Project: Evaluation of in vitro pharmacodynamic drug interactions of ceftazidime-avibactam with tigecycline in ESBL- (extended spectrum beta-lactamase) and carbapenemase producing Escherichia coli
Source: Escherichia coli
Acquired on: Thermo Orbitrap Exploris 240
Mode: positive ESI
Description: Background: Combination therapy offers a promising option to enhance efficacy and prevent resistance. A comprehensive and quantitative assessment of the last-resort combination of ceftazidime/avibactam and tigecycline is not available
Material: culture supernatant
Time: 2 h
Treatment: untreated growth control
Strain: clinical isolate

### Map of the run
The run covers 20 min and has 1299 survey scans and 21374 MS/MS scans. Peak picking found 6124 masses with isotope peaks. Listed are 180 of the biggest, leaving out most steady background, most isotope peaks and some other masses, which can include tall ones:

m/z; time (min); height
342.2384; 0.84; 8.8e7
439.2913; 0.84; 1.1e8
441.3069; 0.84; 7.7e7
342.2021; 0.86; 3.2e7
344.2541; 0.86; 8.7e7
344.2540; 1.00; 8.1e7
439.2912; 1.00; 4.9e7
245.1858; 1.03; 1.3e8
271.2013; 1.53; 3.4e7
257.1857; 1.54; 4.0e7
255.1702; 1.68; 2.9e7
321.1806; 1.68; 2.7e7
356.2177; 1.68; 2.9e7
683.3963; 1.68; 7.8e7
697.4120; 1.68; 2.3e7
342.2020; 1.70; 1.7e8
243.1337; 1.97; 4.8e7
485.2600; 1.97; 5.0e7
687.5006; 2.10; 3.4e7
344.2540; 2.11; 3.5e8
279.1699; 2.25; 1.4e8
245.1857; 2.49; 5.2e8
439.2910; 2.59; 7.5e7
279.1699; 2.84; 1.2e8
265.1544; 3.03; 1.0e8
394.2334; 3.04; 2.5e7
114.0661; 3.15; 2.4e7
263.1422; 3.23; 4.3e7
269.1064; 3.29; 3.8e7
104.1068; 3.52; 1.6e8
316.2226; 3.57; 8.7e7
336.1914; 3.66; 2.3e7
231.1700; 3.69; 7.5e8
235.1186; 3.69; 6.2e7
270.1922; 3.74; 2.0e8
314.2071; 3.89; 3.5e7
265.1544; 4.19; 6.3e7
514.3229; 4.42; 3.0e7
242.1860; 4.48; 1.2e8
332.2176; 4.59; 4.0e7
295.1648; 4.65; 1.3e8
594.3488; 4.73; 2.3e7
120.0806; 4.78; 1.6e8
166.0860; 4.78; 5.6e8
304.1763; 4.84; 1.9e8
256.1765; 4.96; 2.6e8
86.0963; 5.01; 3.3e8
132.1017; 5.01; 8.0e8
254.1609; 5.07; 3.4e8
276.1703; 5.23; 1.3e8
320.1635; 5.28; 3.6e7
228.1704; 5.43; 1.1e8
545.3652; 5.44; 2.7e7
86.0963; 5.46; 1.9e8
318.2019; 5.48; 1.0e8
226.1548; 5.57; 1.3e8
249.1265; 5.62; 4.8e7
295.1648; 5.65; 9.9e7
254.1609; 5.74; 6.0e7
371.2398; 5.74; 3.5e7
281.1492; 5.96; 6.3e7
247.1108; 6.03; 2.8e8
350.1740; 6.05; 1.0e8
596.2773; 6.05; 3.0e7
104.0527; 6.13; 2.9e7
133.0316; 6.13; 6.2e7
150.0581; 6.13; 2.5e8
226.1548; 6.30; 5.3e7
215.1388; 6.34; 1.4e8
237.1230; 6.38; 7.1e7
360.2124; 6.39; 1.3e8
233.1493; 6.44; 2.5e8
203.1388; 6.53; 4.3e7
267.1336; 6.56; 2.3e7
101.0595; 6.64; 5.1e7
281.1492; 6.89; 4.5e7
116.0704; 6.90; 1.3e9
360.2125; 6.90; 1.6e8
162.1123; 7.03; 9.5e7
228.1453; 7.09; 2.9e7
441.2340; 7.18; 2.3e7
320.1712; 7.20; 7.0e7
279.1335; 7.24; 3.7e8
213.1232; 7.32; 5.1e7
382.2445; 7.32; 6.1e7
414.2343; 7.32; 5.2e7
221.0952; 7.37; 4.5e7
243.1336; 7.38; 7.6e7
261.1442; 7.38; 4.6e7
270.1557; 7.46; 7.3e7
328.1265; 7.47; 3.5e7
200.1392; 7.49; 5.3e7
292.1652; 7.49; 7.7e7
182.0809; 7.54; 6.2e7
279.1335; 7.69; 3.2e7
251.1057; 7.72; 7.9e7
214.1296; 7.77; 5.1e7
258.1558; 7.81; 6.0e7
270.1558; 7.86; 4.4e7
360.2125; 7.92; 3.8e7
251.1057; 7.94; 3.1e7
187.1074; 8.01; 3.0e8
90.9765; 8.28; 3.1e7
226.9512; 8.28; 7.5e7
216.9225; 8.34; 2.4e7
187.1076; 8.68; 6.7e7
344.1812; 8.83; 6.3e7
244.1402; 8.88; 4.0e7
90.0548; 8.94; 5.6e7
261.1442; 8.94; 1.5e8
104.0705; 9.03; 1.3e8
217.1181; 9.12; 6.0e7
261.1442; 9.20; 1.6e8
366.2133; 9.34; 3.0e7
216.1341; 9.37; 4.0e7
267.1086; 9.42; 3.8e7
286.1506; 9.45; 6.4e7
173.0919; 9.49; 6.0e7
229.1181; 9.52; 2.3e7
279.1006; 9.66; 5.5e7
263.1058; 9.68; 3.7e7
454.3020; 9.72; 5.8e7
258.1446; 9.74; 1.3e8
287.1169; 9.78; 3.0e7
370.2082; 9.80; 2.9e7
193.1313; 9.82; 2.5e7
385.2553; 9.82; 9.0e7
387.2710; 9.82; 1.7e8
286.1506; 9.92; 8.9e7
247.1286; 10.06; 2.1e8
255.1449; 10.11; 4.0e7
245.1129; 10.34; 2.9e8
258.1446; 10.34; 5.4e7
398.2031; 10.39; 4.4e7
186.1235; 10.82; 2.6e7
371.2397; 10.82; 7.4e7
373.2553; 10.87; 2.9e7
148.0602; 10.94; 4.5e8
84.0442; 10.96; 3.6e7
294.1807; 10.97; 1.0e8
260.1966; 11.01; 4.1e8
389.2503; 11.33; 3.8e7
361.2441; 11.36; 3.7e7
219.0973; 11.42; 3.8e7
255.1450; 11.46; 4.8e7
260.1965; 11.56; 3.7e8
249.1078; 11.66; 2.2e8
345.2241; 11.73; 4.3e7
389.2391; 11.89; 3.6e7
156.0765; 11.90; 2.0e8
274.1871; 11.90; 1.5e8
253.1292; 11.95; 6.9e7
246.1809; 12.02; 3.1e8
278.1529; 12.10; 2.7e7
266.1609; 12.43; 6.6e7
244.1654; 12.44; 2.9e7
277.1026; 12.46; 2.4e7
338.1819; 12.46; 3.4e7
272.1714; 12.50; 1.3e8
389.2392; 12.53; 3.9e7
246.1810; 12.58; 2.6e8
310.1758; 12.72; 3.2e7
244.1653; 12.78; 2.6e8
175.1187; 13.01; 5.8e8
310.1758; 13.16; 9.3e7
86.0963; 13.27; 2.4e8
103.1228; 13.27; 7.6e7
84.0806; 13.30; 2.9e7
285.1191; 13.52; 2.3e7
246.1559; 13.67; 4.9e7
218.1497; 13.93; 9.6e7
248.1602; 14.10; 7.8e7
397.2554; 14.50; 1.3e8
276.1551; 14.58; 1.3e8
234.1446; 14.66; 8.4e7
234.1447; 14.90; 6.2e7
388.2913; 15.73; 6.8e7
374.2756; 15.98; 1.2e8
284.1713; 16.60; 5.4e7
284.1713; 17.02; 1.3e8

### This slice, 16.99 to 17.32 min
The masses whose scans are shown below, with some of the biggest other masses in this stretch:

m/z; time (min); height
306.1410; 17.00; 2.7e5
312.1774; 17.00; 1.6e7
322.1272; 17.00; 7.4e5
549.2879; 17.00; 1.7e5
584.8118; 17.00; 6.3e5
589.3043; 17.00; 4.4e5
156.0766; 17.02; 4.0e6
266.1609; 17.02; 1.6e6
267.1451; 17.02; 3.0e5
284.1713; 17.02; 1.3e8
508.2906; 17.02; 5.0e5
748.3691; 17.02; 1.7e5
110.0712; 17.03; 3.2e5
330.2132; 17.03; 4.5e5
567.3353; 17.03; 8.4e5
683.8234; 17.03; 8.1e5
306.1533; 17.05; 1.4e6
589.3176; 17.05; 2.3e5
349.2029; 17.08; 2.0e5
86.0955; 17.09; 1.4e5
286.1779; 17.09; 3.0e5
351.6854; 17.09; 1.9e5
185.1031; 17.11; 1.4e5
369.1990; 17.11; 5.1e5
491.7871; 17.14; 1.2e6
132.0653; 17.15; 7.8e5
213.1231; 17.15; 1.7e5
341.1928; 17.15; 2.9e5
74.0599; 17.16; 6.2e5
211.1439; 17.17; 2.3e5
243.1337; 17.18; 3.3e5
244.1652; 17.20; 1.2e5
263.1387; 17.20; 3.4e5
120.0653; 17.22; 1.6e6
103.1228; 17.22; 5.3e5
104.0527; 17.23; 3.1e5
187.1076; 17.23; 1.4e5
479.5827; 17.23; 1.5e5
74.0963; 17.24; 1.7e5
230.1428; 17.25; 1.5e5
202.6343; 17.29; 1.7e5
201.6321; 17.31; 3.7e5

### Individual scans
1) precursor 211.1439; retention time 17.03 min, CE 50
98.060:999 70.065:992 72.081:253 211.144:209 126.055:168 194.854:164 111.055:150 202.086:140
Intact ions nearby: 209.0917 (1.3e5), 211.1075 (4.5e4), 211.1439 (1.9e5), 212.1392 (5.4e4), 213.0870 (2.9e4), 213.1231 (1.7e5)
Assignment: The ion is C11H19N2O2+. Class: Carboxylic acids and derivatives.
Assigned peaks: 70.065: C4H8N+; 72.081: C4H10N+; 98.060: C5H8NO+; 111.055: C5H7N2O+; 126.055: C6H8NO2+ (C5H11N lost); 211.144: C11H19N2O2+ precursor

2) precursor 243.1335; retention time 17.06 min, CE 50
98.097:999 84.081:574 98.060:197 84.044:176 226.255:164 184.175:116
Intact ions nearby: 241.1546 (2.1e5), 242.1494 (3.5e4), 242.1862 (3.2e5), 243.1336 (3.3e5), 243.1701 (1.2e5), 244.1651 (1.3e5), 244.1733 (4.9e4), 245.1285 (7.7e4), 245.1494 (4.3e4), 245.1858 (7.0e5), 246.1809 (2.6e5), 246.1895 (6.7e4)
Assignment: The ion is C11H19N2O4+.
Assigned peaks: 84.044: C4H6NO+; 84.081: C5H10N+; 98.060: C5H8NO+; 98.097: C6H12N+

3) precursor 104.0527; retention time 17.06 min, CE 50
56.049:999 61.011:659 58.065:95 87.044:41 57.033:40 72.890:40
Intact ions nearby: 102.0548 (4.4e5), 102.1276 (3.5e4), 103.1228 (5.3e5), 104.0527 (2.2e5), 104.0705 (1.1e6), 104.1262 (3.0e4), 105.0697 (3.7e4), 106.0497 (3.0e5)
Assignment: The ion is C4H10NS+. Possibly formed in the source.
Assigned peaks: 56.049: C3H6N+ (CH4S lost); 58.065: C3H8N+ (CH2S lost); 61.011: C2H5S+ (C2H5N lost)

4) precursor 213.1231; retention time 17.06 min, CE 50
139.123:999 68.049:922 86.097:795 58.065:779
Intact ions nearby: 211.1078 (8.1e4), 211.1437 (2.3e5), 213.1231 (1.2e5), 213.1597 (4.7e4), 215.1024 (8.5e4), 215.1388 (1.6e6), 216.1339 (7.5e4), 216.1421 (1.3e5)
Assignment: Tentative composition C10H17N2O3+. Class: Carboxylic acids and derivatives.
Assigned peaks: 58.065: C3H8N+; 68.049: C4H6N+; 86.097: C5H12N+; 139.123: C8H15N2+ (C2H2O3 lost)

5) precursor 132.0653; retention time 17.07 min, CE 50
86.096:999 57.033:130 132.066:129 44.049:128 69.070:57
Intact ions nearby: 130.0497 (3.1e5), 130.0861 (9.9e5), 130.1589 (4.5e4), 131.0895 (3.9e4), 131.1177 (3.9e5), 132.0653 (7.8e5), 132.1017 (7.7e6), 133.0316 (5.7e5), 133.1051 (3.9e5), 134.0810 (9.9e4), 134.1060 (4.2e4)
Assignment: The ion is C5H10NO3+. Much of the strong signal is not assigned to this ion. The spectrum may be mixed.

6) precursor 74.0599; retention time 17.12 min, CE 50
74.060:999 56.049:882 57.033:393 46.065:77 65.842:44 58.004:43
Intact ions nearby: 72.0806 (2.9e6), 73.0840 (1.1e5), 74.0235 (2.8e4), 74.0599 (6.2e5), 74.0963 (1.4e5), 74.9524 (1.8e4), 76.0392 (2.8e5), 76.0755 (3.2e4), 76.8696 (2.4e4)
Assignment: Likely formula C3H7NO ([M+H]+, ion C3H8NO+).
Assigned peaks: 46.065: C2H8N+ (CO lost); 56.049: C3H6N+ (H2O lost); 57.033: C3H5O+ (NH3 lost); 74.060: C3H8NO+ precursor
Chance of each structure for C3H7NO [M+H]+: Aminoacetone, CC(=O)CN 0.39; Propanamide, CCC(N)=O 0.09; 2-aminoprop-2-en-1-ol, C=C(N)CO 0.03; other 0.49

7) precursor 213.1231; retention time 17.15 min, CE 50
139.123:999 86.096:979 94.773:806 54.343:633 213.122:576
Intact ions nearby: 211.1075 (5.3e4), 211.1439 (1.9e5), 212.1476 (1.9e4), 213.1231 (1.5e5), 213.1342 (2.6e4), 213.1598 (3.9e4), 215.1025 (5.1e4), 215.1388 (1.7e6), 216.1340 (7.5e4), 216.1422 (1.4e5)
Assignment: The ion is C10H17N2O3+.
Assigned peaks: 86.096: C5H12N+; 139.123: C8H15N2+ (C2H2O3 lost); 213.122: C10H17N2O3+ precursor

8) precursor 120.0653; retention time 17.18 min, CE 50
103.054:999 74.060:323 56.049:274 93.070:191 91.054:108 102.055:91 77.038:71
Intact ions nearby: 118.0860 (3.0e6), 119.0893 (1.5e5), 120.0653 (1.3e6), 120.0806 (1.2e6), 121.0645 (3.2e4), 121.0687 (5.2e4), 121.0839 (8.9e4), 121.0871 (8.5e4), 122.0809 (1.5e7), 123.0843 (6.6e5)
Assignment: The ion is C4H10NO3+.

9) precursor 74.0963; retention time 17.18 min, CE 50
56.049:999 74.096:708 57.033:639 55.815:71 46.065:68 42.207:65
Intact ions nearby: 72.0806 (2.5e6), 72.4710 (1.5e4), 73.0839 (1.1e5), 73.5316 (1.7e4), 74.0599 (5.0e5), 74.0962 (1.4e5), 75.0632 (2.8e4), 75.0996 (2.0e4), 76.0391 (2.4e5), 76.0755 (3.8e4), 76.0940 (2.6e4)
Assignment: Tentative composition C4H12N+. The spectrum may be mixed.

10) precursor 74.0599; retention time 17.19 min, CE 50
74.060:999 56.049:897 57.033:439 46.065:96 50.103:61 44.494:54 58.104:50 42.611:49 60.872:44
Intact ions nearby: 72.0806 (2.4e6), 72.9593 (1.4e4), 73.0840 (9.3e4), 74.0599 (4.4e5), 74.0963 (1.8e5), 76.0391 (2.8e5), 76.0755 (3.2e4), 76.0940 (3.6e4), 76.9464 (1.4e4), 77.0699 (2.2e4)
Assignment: Likely formula C3H7NO ([M+H]+, ion C3H8NO+).
Assigned peaks: 46.065: C2H8N+ (CO lost); 56.049: C3H6N+ (H2O lost); 57.033: C3H5O+ (NH3 lost); 74.060: C3H8NO+ precursor
Chance of each structure for C3H7NO [M+H]+: Aminoacetone, CC(=O)CN 0.39; Propanamide, CCC(N)=O 0.09; 2-aminoprop-2-en-1-ol, C=C(N)CO 0.03; other 0.49

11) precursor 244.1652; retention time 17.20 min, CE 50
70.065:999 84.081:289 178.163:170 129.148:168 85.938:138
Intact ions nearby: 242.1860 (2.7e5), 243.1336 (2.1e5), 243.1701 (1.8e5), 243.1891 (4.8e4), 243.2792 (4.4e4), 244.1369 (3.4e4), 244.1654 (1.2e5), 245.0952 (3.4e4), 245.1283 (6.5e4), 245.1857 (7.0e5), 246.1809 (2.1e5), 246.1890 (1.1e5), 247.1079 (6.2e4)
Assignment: Tentative composition C11H22N3O3+. Class: Carboxylic acids and derivatives.
Assigned peaks: 70.065: C4H8N+; 84.081: C5H10N+
Chance of each structure for C11H21N3O3 [M+H]+: prolyllysine, NCCCCC(NC(=O)C1CCCN1)C(=O)O 0.37; other 0.63

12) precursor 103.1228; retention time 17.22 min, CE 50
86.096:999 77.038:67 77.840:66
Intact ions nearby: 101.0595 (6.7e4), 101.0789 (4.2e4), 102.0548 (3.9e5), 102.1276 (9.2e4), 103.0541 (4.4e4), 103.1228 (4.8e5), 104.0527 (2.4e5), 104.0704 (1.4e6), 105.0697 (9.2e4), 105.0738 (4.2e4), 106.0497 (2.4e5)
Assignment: Likely Cadaverine, NCCCCCN (C5H14N2, [M+H]+). Class: Organonitrogen compounds.
Assigned peaks: 86.096: C5H12N+ (NH3 lost)
Chance of each structure for C5H14N2 [M+H]+: Cadaverine, NCCCCCN 0.86; other 0.14

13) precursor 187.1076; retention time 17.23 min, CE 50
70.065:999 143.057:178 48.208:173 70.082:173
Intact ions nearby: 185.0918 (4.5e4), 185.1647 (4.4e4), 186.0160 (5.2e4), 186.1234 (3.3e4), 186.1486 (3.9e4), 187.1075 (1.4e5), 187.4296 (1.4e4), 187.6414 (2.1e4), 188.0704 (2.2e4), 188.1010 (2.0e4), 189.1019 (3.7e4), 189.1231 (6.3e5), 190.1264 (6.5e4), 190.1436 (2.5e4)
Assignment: Likely formula C8H14N2O3 ([M+H]+, ion C8H15N2O3+). Class: Carboxylic acids and derivatives.
Assigned peaks: 70.065: C4H8N+
Chance of each structure for C8H14N2O3 [M+H]+: H-pro-ala-oh, CC(NC(=O)C1CCCN1)C(=O)O 0.15; Alanyl-proline, CC(N)C(=O)N1CCCC1C(=O)O 0.09; Methyl prolylglycinate, COC(=O)CNC(=O)C1CCCN1 0.04; other 0.72

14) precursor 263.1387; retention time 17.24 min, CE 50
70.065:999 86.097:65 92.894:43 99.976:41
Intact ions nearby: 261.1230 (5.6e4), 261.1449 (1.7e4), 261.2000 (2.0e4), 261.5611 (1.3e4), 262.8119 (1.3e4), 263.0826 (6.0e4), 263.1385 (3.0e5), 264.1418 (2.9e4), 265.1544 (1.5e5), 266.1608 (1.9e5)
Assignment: Tentative composition C14H19N2O3+.
Assigned peaks: 70.065: C4H8N+; 86.097: C5H12N+
Chance of each structure for C14H18N2O3 [M+H]+: Prolylyphenylalanine, O=C(O)C(Cc1ccccc1)NC(=O)C1CCCN1 0.18; other 0.82

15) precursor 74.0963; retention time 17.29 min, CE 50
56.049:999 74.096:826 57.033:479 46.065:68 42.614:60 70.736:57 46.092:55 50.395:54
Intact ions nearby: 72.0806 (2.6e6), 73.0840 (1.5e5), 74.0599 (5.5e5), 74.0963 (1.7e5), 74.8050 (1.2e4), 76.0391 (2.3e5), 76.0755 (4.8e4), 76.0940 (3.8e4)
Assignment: Tentative composition C4H12N+. The spectrum may be mixed.

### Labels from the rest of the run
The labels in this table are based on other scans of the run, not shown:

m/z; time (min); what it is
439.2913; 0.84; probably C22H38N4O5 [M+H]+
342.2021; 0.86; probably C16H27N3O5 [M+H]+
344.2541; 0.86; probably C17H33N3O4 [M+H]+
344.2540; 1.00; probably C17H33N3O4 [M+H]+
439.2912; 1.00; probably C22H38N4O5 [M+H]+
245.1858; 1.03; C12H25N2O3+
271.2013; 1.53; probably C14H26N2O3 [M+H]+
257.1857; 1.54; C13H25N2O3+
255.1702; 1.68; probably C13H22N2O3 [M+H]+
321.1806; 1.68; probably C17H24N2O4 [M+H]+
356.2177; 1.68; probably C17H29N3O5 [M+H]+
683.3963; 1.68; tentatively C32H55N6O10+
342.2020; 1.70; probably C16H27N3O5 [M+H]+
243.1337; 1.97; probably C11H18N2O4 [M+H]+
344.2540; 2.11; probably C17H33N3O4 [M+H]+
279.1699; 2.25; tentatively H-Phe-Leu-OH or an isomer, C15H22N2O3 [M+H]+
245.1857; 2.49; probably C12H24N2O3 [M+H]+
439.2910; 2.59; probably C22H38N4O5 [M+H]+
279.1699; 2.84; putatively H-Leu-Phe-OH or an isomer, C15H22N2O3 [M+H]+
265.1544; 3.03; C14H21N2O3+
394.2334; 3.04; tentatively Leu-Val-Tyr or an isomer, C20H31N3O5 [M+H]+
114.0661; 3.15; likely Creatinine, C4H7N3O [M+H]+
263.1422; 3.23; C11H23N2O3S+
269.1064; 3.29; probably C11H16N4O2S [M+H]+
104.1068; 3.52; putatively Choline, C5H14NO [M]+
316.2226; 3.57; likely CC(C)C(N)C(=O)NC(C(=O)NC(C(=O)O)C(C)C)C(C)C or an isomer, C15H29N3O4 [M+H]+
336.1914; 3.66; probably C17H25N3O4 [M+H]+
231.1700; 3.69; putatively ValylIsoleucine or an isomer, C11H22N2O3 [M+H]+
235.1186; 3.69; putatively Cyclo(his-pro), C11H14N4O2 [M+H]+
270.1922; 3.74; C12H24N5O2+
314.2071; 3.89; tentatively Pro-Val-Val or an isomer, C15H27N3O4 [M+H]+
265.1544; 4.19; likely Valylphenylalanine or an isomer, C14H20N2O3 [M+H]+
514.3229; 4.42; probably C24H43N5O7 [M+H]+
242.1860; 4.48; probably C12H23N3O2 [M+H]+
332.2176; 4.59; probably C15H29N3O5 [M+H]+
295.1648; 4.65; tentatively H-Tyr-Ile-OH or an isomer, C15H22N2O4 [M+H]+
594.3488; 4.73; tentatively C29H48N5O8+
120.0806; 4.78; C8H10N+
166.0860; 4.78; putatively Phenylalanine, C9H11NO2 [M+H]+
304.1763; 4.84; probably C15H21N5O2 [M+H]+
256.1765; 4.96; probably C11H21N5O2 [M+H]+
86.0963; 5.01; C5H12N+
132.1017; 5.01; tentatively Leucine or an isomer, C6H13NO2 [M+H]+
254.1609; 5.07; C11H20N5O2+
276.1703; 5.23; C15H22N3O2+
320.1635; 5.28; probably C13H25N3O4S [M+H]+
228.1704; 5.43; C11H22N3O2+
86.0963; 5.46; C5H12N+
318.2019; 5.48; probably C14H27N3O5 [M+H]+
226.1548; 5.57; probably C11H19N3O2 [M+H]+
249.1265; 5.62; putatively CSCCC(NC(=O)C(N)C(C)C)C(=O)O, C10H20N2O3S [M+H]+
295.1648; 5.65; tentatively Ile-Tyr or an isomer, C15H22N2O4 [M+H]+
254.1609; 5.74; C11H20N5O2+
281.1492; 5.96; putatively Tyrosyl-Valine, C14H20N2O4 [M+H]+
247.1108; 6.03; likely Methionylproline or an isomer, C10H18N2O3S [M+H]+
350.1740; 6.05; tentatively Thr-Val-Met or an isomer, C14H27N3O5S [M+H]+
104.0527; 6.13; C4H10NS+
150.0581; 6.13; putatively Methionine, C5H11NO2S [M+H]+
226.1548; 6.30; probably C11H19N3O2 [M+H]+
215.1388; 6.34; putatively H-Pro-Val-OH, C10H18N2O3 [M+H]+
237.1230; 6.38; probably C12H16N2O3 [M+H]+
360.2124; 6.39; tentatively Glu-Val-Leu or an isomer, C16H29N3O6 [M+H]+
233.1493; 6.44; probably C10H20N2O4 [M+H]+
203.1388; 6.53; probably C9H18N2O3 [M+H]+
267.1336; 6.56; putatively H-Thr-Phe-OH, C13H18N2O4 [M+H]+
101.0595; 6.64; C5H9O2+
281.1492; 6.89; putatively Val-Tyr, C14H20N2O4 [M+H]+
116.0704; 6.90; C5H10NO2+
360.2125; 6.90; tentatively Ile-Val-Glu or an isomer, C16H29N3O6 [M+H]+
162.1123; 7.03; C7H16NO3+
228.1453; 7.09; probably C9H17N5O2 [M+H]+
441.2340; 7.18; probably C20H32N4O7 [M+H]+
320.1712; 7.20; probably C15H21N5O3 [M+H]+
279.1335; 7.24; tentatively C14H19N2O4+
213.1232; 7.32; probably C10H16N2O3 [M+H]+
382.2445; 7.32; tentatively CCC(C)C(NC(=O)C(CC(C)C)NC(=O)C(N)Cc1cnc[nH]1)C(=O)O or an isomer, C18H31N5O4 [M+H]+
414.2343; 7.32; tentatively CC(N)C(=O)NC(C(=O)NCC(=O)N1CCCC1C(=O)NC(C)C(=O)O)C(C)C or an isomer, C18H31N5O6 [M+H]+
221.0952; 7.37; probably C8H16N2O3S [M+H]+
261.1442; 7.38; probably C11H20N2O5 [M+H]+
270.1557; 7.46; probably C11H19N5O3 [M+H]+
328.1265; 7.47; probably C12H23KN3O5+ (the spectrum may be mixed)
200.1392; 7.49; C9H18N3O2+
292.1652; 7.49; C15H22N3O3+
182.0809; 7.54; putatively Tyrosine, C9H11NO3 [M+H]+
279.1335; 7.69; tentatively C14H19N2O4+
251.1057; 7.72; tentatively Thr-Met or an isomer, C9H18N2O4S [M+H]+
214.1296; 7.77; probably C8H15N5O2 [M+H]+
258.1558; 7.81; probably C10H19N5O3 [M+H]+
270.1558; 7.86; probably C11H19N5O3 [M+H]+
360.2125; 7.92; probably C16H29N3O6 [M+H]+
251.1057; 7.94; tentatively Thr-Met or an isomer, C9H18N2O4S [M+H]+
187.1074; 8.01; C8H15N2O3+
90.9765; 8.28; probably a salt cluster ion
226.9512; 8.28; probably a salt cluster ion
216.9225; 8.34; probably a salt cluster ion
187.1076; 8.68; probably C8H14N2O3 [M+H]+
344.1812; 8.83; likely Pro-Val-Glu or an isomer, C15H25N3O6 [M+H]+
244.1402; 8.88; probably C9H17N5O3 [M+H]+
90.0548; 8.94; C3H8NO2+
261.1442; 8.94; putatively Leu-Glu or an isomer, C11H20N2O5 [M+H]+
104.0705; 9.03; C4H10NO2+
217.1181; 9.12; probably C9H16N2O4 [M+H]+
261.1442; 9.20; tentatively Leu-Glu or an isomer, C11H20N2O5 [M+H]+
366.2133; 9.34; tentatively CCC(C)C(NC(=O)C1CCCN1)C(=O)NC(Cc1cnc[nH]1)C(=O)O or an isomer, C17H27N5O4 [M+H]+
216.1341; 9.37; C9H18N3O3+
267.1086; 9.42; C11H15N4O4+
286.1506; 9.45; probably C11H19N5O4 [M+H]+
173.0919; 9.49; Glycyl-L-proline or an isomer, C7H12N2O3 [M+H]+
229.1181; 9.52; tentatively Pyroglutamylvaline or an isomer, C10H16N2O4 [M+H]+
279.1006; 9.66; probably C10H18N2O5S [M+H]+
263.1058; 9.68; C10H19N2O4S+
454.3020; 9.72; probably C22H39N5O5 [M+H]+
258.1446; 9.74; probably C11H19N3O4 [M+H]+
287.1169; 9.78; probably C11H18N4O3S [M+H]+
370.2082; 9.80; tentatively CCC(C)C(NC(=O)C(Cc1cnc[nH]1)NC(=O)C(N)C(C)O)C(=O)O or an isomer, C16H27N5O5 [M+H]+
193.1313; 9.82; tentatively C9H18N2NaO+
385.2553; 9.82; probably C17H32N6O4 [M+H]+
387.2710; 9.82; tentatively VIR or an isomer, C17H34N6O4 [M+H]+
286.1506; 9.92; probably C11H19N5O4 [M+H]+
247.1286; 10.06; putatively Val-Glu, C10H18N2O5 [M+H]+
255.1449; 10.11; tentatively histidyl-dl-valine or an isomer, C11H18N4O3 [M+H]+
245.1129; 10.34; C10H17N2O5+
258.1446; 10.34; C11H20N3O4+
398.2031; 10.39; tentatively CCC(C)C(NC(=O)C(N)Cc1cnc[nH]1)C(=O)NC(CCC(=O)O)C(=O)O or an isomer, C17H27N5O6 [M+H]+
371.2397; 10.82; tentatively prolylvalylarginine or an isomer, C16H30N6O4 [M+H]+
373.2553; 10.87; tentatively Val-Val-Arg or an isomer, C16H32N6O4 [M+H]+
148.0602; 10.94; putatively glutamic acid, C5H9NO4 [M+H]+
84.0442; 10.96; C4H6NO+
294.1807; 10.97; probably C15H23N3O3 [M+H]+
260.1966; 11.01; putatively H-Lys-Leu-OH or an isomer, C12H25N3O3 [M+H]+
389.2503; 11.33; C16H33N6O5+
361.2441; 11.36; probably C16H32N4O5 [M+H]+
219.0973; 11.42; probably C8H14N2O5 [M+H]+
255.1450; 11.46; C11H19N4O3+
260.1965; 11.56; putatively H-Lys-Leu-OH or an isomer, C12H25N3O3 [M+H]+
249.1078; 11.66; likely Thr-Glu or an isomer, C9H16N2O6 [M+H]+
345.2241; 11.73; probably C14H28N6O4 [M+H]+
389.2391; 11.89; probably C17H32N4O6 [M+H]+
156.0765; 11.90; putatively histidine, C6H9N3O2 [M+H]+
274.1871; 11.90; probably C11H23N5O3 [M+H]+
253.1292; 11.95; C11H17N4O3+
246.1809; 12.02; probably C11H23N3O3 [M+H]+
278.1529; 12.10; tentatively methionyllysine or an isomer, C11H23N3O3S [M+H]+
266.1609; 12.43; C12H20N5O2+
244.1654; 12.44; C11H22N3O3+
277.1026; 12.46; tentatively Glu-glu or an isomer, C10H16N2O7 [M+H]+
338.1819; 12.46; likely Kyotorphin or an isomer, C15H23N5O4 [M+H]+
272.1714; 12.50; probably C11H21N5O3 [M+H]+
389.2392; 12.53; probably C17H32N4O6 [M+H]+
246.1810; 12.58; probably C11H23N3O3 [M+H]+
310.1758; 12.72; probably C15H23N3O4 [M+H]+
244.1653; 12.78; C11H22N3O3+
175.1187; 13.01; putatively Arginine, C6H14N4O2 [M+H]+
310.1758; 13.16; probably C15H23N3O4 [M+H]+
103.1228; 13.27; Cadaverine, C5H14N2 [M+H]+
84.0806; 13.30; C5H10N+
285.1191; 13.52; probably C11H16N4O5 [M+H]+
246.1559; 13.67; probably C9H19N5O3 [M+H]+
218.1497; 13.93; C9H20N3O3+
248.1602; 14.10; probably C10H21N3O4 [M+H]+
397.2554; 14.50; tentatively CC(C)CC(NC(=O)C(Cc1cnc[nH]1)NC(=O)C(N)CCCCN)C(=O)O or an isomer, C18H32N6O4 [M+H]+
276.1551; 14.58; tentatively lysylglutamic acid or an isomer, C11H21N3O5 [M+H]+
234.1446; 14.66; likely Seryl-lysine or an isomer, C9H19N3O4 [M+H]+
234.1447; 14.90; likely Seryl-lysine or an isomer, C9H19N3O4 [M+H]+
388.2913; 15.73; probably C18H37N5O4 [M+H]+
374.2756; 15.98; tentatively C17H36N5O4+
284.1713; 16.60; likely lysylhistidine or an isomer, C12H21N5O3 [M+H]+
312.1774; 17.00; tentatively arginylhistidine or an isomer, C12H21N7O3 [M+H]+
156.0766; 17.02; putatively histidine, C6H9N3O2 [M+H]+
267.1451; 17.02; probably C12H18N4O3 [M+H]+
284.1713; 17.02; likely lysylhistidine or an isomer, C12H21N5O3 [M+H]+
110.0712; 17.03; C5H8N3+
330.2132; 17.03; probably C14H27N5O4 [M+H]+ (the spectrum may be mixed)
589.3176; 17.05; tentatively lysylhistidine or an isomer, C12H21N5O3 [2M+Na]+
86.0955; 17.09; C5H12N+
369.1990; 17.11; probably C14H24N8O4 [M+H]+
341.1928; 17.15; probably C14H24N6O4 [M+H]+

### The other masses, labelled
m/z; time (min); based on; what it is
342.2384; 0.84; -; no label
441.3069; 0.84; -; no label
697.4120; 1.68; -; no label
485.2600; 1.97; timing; probably [2M+H]+ of the molecule that gives 243.1337 (C11H18N2O4)
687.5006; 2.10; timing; probably [2M+H]+ of the molecule that gives 344.2540 (C17H33N3O4)
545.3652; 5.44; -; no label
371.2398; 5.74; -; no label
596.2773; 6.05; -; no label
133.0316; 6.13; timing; probably [M+H-NH3]+ of the molecule that gives 150.0581 (putatively Methionine)
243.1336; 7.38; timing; probably [M+H-H2O]+ of the molecule that gives 261.1442 (C11H20N2O5)
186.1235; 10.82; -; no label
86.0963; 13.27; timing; probably [M+H-NH3]+ of the molecule that gives 103.1228 (Cadaverine)
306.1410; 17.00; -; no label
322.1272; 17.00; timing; probably [M+K]+ of the molecule that gives 284.1713 (likely lysylhistidine or an isomer)
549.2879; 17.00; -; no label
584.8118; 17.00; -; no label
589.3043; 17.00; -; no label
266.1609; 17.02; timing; probably [M+H-H2O]+ of the molecule that gives 284.1713 (likely lysylhistidine or an isomer)
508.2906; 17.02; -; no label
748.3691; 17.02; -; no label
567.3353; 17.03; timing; probably [2M+H]+ of the molecule that gives 589.3176 (tentatively lysylhistidine or an isomer)
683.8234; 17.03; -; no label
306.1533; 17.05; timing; probably [M+Na]+ of the molecule that gives 284.1713 (likely lysylhistidine or an isomer)
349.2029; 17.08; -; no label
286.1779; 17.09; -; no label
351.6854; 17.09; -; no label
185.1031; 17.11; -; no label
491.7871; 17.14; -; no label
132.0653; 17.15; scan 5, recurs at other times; probably C5H10NO3+ (the spectrum may be mixed) (perhaps background, or a peak's tail)
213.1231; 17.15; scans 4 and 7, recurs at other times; tentatively C10H17N2O3+ (perhaps background, or a peak's tail)
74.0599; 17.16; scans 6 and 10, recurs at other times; probably C3H7NO [M+H]+ (perhaps background, or a peak's tail)
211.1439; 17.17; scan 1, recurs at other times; C11H19N2O2+ (perhaps background, or a peak's tail)
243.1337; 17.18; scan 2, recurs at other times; C11H19N2O4+ (perhaps background, or a peak's tail)
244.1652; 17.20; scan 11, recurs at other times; tentatively C11H22N3O3+ (perhaps background, or a peak's tail)
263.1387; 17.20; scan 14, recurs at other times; tentatively C14H19N2O3+ (perhaps background, or a peak's tail)
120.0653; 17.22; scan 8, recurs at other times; probably C4H10NO3+ (perhaps background, or a peak's tail)
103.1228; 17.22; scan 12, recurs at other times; likely Cadaverine, C5H14N2 [M+H]+ (perhaps background, or a peak's tail)
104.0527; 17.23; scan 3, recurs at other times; C4H10NS+ (perhaps background, or a peak's tail)
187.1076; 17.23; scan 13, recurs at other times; probably C8H14N2O3 [M+H]+ (perhaps background, or a peak's tail)
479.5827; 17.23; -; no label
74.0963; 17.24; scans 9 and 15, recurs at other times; tentatively C4H12N+ (the spectrum may be mixed) (perhaps background, or a peak's tail)
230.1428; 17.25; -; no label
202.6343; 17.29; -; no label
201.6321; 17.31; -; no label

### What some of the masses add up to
- At 1.97 min, 2 masses probably come from one molecule, C11H18N2O4: 243.1337 [M+H]+ and 485.2600 [2M+H]+.
- At 2.11 min, 2 masses probably come from one molecule, C17H33N3O4: 344.2540 [M+H]+ and 687.5006 [2M+H]+.
- At 6.13 min, 2 masses probably come from one molecule, putatively Methionine (C5H11NO2S): 150.0581 [M+H]+ and 133.0316 [M+H-NH3]+.
- At 7.38 min, 2 masses probably come from one molecule, C11H20N2O5: 261.1442 [M+H]+ and 243.1336 [M+H-H2O]+.
- At 13.27 min, 2 masses probably come from one molecule, Cadaverine (C5H14N2): 103.1228 [M+H]+ and 86.0963 [M+H-NH3]+.
- At 17.02 min, 4 masses probably come from one molecule, likely lysylhistidine or an isomer (C12H21N5O3): 284.1713 [M+H]+, 306.1533 [M+Na]+, 322.1272 [M+K]+ and 266.1609 [M+H-H2O]+.
- At 17.05 min, 2 masses probably come from one molecule, tentatively lysylhistidine or an isomer (C12H21N5O3): 589.3176 [2M+Na]+ and 567.3353 [2M+H]+.